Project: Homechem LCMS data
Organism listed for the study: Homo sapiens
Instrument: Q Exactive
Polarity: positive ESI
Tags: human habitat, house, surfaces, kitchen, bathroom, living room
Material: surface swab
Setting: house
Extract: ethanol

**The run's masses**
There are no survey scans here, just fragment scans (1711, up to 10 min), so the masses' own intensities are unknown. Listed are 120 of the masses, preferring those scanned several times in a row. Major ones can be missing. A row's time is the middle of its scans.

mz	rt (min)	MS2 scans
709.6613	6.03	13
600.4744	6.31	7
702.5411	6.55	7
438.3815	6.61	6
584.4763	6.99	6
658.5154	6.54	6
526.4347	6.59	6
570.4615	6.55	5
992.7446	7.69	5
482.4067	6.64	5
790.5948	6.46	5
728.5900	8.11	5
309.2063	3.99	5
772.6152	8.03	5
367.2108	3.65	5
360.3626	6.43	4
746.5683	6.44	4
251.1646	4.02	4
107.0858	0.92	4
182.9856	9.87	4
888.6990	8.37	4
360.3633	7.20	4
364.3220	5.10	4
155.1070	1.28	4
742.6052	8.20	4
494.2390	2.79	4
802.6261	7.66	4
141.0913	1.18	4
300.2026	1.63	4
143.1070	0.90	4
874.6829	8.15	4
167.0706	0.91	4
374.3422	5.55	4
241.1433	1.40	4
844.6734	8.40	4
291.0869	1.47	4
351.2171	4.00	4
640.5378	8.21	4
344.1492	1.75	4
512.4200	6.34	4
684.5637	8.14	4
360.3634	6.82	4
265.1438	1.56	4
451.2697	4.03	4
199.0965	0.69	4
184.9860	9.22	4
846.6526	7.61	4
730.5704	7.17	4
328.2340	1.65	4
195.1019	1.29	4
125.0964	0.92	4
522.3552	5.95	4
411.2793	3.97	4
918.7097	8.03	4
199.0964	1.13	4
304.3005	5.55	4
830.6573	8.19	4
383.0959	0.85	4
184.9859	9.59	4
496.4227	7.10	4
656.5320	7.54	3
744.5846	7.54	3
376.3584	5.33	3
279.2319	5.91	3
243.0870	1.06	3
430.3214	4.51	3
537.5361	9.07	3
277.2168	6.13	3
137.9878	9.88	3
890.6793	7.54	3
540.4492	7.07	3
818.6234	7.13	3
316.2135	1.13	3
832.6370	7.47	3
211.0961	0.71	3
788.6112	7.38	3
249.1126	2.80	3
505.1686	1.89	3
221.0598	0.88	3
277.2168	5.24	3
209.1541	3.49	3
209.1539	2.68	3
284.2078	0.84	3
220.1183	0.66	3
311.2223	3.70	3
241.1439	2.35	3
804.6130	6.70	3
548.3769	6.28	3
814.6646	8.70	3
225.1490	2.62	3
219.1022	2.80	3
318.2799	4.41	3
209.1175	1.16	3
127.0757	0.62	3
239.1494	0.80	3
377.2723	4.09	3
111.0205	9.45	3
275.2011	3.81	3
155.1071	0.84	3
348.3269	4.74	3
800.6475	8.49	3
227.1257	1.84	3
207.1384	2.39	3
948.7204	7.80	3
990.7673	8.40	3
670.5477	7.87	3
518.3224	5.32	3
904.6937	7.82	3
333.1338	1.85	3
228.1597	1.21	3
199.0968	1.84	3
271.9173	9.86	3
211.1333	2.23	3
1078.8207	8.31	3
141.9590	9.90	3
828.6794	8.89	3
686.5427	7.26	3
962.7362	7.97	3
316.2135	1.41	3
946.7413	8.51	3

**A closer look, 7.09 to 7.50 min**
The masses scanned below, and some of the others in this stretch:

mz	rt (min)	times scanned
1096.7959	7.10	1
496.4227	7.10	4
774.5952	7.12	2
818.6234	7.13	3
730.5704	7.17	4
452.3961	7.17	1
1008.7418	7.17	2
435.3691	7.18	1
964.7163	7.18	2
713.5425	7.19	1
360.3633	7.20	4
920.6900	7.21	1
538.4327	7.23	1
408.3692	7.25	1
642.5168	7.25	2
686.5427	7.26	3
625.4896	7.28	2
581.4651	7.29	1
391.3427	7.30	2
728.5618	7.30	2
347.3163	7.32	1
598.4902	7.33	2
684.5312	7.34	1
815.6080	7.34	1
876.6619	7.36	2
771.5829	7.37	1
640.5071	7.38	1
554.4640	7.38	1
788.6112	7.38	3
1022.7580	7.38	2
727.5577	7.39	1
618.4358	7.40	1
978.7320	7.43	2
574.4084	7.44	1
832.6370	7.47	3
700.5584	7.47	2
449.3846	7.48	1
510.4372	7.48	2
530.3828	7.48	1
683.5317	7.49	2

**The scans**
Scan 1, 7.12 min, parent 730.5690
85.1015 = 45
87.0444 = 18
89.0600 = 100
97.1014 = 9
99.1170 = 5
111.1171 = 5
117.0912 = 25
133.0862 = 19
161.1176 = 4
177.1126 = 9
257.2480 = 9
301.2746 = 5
Tentatively CCCCCCCCCCCCCCCOCCOCCOCCOCCOCCOCCOCCOCCOCCOCCOCCO or a related isomer (C37H76O12, [M+NH4]+). Confidence 0.52.
Possible structures for C37H76O12 [M+NH4]+ (probability): CCCCCCCCCCCCCCCOCCOCCOCCOCCOCCOCCOCCOCCOCCOCCOCCO 0.41; something else 0.59
Peak assignments: 85.1015 = C6H13+; 87.0444 = C4H7O2+; 89.0600 = C4H9O2+; 97.1014 = C7H13+; 99.1170 = C7H15+; 111.1171 = C8H15+; 117.0912 = C6H13O2+; 133.0862 = C6H13O3+; 161.1176 = C8H17O3+; 177.1126 = C8H17O4+; 257.2480 = C16H33O2+; 301.2746 = C18H37O3+

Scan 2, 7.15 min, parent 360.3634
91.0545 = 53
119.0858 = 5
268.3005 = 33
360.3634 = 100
[M]+ of C25H46N: Cetalkonium, CCCCCCCCCCCCCCCC[N+](C)(C)Cc1ccccc1, or an isomer much like it. Confidence 0.97.
Peak assignments: 91.0545 = C7H7+; 119.0858 = C9H11+; 268.3005 = C18H38N+ (C7H8 lost); 360.3634 = C25H46N+ (precursor)

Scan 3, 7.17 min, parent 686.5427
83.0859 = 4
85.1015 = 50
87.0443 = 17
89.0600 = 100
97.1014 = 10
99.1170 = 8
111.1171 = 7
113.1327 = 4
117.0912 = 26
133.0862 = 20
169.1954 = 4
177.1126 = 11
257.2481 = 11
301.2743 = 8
Tentatively CCCCCCCCCCCCCCCOCCOCCOCCOCCOCCOCCOCCOCCOCCOCCO or a related isomer (C35H72O11, [M+NH4]+). Confidence 0.52.
Peak assignments: 83.0859 = C6H11+; 85.1015 = C6H13+; 87.0443 = C4H7O2+; 89.0600 = C4H9O2+; 97.1014 = C7H13+; 99.1170 = C7H15+; 111.1171 = C8H15+; 113.1327 = C8H17+; 117.0912 = C6H13O2+; 133.0862 = C6H13O3+; 169.1954 = C12H25+; 177.1126 = C8H17O4+; 257.2481 = C16H33O2+; 301.2743 = C18H37O3+

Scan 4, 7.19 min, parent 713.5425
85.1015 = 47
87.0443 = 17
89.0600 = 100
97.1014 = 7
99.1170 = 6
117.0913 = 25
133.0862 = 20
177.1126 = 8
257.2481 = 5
Elutes with scan 1, and the two masses fit one molecule, C37H76O12, as [M+NH4]+ there and [M+H]+ here. Tentatively CCCCCCCCCCCCCCCOCCOCCOCCOCCOCCOCCOCCOCCOCCOCCOCCO or a related isomer (C37H76O12, [M+H]+). Confidence 0.52.
Peak assignments: 85.1015 = C6H13+; 87.0443 = C4H7O2+; 89.0600 = C4H9O2+; 97.1014 = C7H13+; 99.1170 = C7H15+; 117.0913 = C6H13O2+; 133.0862 = C6H13O3+; 177.1126 = C8H17O4+; 257.2481 = C16H33O2+

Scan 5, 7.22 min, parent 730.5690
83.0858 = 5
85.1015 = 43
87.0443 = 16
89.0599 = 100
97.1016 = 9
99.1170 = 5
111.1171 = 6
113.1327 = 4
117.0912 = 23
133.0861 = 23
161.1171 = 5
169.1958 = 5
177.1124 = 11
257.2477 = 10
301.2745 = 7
Tentatively CCCCCCCCCCCCCCCOCCOCCOCCOCCOCCOCCOCCOCCOCCOCCOCCO or a related isomer (C37H76O12, [M+NH4]+). Confidence 0.52.
Possible structures for C37H76O12 [M+NH4]+ (probability): CCCCCCCCCCCCCCCOCCOCCOCCOCCOCCOCCOCCOCCOCCOCCOCCO 0.41; something else 0.59
Peak assignments: 83.0858 = C6H11+; 85.1015 = C6H13+; 87.0443 = C4H7O2+; 89.0599 = C4H9O2+; 97.1016 = C7H13+; 99.1170 = C7H15+; 111.1171 = C8H15+; 113.1327 = C8H17+; 117.0912 = C6H13O2+; 133.0861 = C6H13O3+; 161.1171 = C8H17O3+; 169.1958 = C12H25+; 177.1124 = C8H17O4+; 257.2477 = C16H33O2+; 301.2745 = C18H37O3+

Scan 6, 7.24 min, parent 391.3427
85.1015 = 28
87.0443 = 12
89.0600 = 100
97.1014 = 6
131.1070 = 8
Likely formula C22H46O5 ([M+H]+, ion C22H47O5+). Confidence 0.99.
Possible structures for C22H46O5 [M+H]+ (probability): CCCCCCCCCCCCOCCOCCOCC(C)OCC(C)O (in silico) 0.13; CCCCCCCCCCCCOCC(C)OCC(C)OCCOCCO 0.11; something else 0.76
Peak assignments: 85.1015 = C6H13+; 87.0443 = C4H7O2+; 97.1014 = C7H13+; 131.1070 = C7H15O2+

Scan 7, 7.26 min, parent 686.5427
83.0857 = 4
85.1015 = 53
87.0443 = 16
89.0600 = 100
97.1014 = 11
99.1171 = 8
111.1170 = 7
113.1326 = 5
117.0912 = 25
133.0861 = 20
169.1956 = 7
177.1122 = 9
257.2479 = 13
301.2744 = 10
Tentatively CCCCCCCCCCCCCCCOCCOCCOCCOCCOCCOCCOCCOCCOCCOCCO or a related isomer (C35H72O11, [M+NH4]+). Confidence 0.52.
Peak assignments: 83.0857 = C6H11+; 85.1015 = C6H13+; 87.0443 = C4H7O2+; 89.0600 = C4H9O2+; 97.1014 = C7H13+; 99.1171 = C7H15+; 111.1170 = C8H15+; 113.1326 = C8H17+; 117.0912 = C6H13O2+; 133.0861 = C6H13O3+; 169.1956 = C12H25+; 177.1122 = C8H17O4+; 257.2479 = C16H33O2+; 301.2744 = C18H37O3+

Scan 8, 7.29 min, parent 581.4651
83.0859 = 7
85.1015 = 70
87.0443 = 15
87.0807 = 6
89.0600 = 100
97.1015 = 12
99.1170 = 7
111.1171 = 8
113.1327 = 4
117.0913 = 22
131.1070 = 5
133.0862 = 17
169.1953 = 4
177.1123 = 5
Tentative composition C31H65O9+. Confidence 0.77.
Peak assignments: 83.0859 = C6H11+; 85.1015 = C6H13+; 87.0443 = C4H7O2+; 87.0807 = C5H11O+; 97.1015 = C7H13+; 99.1170 = C7H15+; 111.1171 = C8H15+; 113.1327 = C8H17+; 117.0913 = C6H13O2+; 131.1070 = C7H15O2+; 169.1953 = C12H25+

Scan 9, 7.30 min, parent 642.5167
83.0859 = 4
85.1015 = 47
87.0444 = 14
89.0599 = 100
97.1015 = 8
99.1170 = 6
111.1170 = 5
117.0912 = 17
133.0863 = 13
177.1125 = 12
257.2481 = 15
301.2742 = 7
Likely formula C33H68O10 ([M+NH4]+, ion C33H72NO10+). Confidence 1.00. Class: Organooxygen compounds.
Possible structures for C33H68O10 [M+NH4]+ (probability): CCCCCCCCCCCCOCCOCCOCCOCCOCCOCCOCCOCCOCCOC(C)C 0.17; something else 0.83
Peak assignments: 83.0859 = C6H11+; 85.1015 = C6H13+; 87.0444 = C4H7O2+; 89.0599 = C4H9O2+; 97.1015 = C7H13+; 99.1170 = C7H15+; 111.1170 = C8H15+; 117.0912 = C6H13O2+; 133.0863 = C6H13O3+; 177.1125 = C8H17O4+; 257.2481 = C16H33O2+; 301.2742 = C18H37O3+

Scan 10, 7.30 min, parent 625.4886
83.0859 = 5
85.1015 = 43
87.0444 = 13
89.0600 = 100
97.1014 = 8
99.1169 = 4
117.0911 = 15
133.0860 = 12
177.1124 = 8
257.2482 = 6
Comes out with scan 9, and together they fit one molecule, C33H68O10, as [M+NH4]+ there and [M+H]+ here. The ion is then C33H69O10+.
Peak assignments: 83.0859 = C6H11+; 85.1015 = C6H13+; 87.0444 = C4H7O2+; 89.0600 = C4H9O2+; 97.1014 = C7H13+; 99.1169 = C7H15+; 117.0911 = C6H13O2+; 133.0860 = C6H13O3+; 177.1124 = C8H17O4+; 257.2482 = C16H33O2+

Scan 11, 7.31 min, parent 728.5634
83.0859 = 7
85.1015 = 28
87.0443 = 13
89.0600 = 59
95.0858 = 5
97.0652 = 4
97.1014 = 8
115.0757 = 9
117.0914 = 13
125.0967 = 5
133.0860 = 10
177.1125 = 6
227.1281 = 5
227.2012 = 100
Tentative composition C38H79O12+. The selected precursor is its M+1 isotope peak. Confidence 0.74.

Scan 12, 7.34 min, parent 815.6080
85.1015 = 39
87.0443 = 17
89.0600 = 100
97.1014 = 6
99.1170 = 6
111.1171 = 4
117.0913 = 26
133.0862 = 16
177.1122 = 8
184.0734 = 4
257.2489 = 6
By mass alone: 133.0862 C6H13O3+, 117.0913 C6H13O2+, 99.1170 C7H15+, 97.1014 C7H13+, 89.0600 C4H9O2+, 87.0443 C4H7O2+, 85.1015 C6H13+. Commonly read as 133.0862 (polyethylene glycol unit), 89.0600 (polyethylene glycol unit), though other structures fit.

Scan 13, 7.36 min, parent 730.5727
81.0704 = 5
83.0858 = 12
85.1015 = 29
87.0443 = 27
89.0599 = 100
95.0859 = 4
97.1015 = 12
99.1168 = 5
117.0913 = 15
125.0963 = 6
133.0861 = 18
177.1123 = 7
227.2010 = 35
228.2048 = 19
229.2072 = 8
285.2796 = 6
Tentatively CCCCCCCCCCCCCCCOCCOCCOCCOCCOCCOCCOCCOCCOCCOCCOCCO or a related isomer (C37H76O12, [M+NH4]+). Confidence 0.51.
Possible structures for C37H76O12 [M+NH4]+ (probability): CCCCCCCCCCCCCCCOCCOCCOCCOCCOCCOCCOCCOCCOCCOCCOCCO 0.41; something else 0.59
Peak assignments: 81.0704 = C6H9+; 83.0858 = C6H11+; 85.1015 = C6H13+; 87.0443 = C4H7O2+; 89.0599 = C4H9O2+; 95.0859 = C7H11+; 97.1015 = C7H13+; 99.1168 = C7H15+; 117.0913 = C6H13O2+; 125.0963 = C8H13O+; 133.0861 = C6H13O3+; 177.1123 = C8H17O4+; 227.2010 = C14H27O2+; 285.2796 = C18H37O2+

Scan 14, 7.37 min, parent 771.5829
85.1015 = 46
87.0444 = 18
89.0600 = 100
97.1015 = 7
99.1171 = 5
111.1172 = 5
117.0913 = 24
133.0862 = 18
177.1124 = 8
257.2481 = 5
Tentative composition C40H83O13+. Confidence 0.69.
Peak assignments: 85.1015 = C6H13+; 87.0444 = C4H7O2+; 89.0600 = C4H9O2+; 97.1015 = C7H13+; 99.1171 = C7H15+; 111.1172 = C8H15+; 117.0913 = C6H13O2+; 133.0862 = C6H13O3+; 177.1124 = C8H17O4+; 257.2481 = C16H33O2+

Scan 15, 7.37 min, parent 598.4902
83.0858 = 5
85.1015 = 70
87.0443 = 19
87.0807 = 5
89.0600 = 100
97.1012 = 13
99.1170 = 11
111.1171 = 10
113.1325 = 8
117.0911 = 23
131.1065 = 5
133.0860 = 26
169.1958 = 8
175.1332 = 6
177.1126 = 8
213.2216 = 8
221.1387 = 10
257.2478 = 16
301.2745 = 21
Likely formula C31H64O9 ([M+NH4]+, ion C31H68NO9+). Confidence 1.00.
Possible structures for C31H64O9 [M+NH4]+ (probability): CCCCCCCCCCCCOCCOCCOCCOCCOCCOCCOCCOCCOC(C)C 0.09; CCCCCCCCCCCCOCC(C)OCC(C)OCC(C)OCCOCCOCCOCCOCCO 0.04; something else 0.87
Peak assignments: 83.0858 = C6H11+; 85.1015 = C6H13+; 87.0443 = C4H7O2+; 87.0807 = C5H11O+; 97.1012 = C7H13+; 99.1170 = C7H15+; 111.1171 = C8H15+; 113.1325 = C8H17+; 117.0911 = C6H13O2+; 131.1065 = C7H15O2+; 169.1958 = C12H25+; 175.1332 = C9H19O3+; 213.2216 = C14H29O+; 257.2478 = C16H33O2+; 301.2745 = C18H37O3+

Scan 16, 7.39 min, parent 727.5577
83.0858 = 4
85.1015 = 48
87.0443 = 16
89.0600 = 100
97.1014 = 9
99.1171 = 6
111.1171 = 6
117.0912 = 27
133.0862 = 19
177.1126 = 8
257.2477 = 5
Likely formula C38H78O12 ([M+H]+, ion C38H79O12+). Confidence 0.92.
Possible structures for C38H78O12 [M+H]+ (probability): CCCCCCCCCCCCOCCOCCOCCOCCOCCOCCOCCOCCOCCOCCOCCOCCCC 0.06; CCCCCCCCCCCCOCCOCCOCCOCC(C)OCC(C)OCC(C)OCC(C)OCCOCCOCCOCCO (in silico) 0.04; CCCCCCCCCCCCOCCOCC(C)OCC(C)OCC(C)OCC(C)OCCOCCOCCOCCOCCOCCO (in silico) 0.03; CCCCCCCCCCCCOCCOCCOCC(C)OCC(C)OCC(C)OCC(C)OCCOCCOCCOCCOCCO (in silico) 0.03; something else 0.84
Peak assignments: 83.0858 = C6H11+; 85.1015 = C6H13+; 87.0443 = C4H7O2+; 89.0600 = C4H9O2+; 97.1014 = C7H13+; 99.1171 = C7H15+; 111.1171 = C8H15+; 117.0912 = C6H13O2+; 133.0862 = C6H13O3+; 177.1126 = C8H17O4+; 257.2477 = C16H33O2+

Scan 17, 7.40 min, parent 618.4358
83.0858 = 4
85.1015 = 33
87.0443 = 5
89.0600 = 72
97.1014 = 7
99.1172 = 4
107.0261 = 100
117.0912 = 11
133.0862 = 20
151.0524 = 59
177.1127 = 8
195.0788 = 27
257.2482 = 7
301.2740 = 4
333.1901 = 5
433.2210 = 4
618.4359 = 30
By mass alone: 133.0862 C6H13O3+, 117.0912 C6H13O2+, 97.1014 C7H13+, 89.0600 C4H9O2+, 85.1015 C6H13+. Commonly read as 133.0862 (polyethylene glycol unit), 89.0600 (polyethylene glycol unit), though other structures fit.

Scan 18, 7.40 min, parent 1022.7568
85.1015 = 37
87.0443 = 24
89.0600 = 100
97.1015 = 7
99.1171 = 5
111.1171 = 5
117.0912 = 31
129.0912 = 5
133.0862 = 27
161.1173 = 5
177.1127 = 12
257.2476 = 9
Likely formula C51H104O18 ([M+NH4]+, ion C51H108NO18+). Confidence 0.76.
Peak assignments: 85.1015 = C6H13+; 87.0443 = C4H7O2+; 89.0600 = C4H9O2+; 97.1015 = C7H13+; 99.1171 = C7H15+; 111.1171 = C8H15+; 117.0912 = C6H13O2+; 129.0912 = C7H13O2+; 133.0862 = C6H13O3+; 161.1173 = C8H17O3+; 177.1127 = C8H17O4+; 257.2476 = C16H33O2+

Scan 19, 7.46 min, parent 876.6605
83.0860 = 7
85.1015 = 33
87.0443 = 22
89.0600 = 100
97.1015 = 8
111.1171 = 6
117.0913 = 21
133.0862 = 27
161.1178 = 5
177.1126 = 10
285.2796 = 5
Tentatively CCCCCCCCCCCCCCCCOCCOCCOCCOCCOCCOCCOCCOCCOCCOCCOCCOCCOCCOCCO or a related isomer (C44H90O15, [M+NH4]+). Confidence 0.52.
Possible structures for C44H90O15 [M+NH4]+ (probability): CCCCCCCCCCCCCCCCOCCOCCOCCOCCOCCOCCOCCOCCOCCOCCOCCOCCOCCOCCO 0.43; something else 0.57
Peak assignments: 83.0860 = C6H11+; 85.1015 = C6H13+; 87.0443 = C4H7O2+; 89.0600 = C4H9O2+; 97.1015 = C7H13+; 111.1171 = C8H15+; 117.0913 = C6H13O2+; 133.0862 = C6H13O3+; 161.1178 = C8H17O3+; 177.1126 = C8H17O4+; 285.2796 = C18H37O2+

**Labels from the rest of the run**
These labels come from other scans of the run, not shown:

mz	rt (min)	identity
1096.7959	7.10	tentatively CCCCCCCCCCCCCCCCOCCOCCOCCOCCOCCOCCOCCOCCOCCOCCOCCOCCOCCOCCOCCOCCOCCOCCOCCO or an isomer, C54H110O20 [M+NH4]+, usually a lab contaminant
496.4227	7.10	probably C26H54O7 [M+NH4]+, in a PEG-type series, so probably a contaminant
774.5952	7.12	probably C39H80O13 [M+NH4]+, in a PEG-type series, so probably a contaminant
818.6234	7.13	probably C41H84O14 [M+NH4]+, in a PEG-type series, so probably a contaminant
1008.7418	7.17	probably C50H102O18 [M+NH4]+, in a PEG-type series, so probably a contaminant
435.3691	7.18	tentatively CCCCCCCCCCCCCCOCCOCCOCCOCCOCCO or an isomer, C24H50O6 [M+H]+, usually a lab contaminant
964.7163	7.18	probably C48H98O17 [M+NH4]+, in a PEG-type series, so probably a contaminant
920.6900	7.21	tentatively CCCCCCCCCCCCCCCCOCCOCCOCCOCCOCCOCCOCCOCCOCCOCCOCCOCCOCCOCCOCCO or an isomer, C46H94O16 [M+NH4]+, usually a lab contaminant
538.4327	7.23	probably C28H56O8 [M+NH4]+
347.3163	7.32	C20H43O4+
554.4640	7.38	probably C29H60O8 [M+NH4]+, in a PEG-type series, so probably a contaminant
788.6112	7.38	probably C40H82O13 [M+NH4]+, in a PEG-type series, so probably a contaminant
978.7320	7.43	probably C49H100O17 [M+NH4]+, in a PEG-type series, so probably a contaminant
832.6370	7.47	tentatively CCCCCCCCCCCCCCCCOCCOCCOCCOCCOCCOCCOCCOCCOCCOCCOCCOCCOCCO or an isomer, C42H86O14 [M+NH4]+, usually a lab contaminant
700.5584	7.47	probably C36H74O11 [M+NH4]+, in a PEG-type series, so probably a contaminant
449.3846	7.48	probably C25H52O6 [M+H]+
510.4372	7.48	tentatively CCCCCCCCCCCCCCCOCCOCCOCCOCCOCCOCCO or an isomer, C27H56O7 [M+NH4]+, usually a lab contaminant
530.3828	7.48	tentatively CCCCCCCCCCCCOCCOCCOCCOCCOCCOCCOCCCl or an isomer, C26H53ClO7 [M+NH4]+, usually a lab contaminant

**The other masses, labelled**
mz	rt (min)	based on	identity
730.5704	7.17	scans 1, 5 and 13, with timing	probably [M+NH4]+ of the molecule that gives 713.5425 (C37H76O12), usually a lab contaminant
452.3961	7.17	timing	probably [M+NH4]+ of the molecule that gives 435.3691 (tentatively CCCCCCCCCCCCCCOCCOCCOCCOCCOCCO or an isomer), usually a lab contaminant
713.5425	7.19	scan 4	tentatively CCCCCCCCCCCCCCCOCCOCCOCCOCCOCCOCCOCCOCCOCCOCCOCCO or an isomer, C37H76O12 [M+H]+, usually a lab contaminant
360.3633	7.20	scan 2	Cetalkonium or an isomer, C25H46N [M]+, usually a lab contaminant
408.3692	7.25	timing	probably [M+NH4]+ of the molecule that gives 391.3427 (C22H46O5)
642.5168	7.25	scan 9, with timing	probably [M+NH4]+ of the molecule that gives 625.4896 (C33H68O10)
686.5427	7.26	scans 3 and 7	tentatively CCCCCCCCCCCCCCCOCCOCCOCCOCCOCCOCCOCCOCCOCCOCCO or an isomer, C35H72O11 [M+NH4]+, usually a lab contaminant
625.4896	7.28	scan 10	probably C33H68O10 [M+H]+
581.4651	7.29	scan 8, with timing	probably [M+H]+ of the molecule that gives 598.4902 (C31H64O9), in a PEG-type series, so probably a contaminant
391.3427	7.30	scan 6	probably C22H46O5 [M+H]+
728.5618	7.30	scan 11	perhaps an isotope peak of C38H79O12+
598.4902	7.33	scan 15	probably C31H64O9 [M+NH4]+, in a PEG-type series, so probably a contaminant
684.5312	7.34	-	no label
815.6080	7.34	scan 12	no label
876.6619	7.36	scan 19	tentatively CCCCCCCCCCCCCCCCOCCOCCOCCOCCOCCOCCOCCOCCOCCOCCOCCOCCOCCOCCO or an isomer, C44H90O15 [M+NH4]+, usually a lab contaminant
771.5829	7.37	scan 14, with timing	probably [M+H]+ of the molecule that gives 788.6112 (C40H82O13), in a PEG-type series, so probably a contaminant
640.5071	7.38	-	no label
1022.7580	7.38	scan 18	probably C51H104O18 [M+NH4]+, in a PEG-type series, so probably a contaminant
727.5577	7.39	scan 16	probably C38H78O12 [M+H]+
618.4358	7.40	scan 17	no label
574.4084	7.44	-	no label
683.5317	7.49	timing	probably [M+H]+ of the molecule that gives 700.5584 (C36H74O11), in a PEG-type series, so probably a contaminant

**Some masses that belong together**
- At 7.18 min, 2 masses probably come from one molecule, tentatively CCCCCCCCCCCCCCOCCOCCOCCOCCOCCO or an isomer (C24H50O6), usually a lab contaminant: 435.3691 [M+H]+ and 452.3961 [M+NH4]+.
- At 7.19 min, 2 masses probably come from one molecule, tentatively CCCCCCCCCCCCCCCOCCOCCOCCOCCOCCOCCOCCOCCOCCOCCOCCO or an isomer (C37H76O12), usually a lab contaminant: 713.5425 [M+H]+ and 730.5704 [M+NH4]+.
- At 7.28 min, 2 masses probably come from one molecule, C33H68O10: 625.4896 [M+H]+ and 642.5168 [M+NH4]+.
- At 7.30 min, 2 masses probably come from one molecule, C22H46O5: 391.3427 [M+H]+ and 408.3692 [M+NH4]+.
- At 7.33 min, 2 masses probably come from one molecule, C31H64O9, in a PEG-type series, so probably a contaminant: 598.4902 [M+NH4]+ and 581.4651 [M+H]+.
- At 7.38 min, 2 masses probably come from one molecule, C40H82O13, in a PEG-type series, so probably a contaminant: 788.6112 [M+NH4]+ and 771.5829 [M+H]+.
- At 7.47 min, 2 masses probably come from one molecule, C36H74O11, in a PEG-type series, so probably a contaminant: 700.5584 [M+NH4]+ and 683.5317 [M+H]+.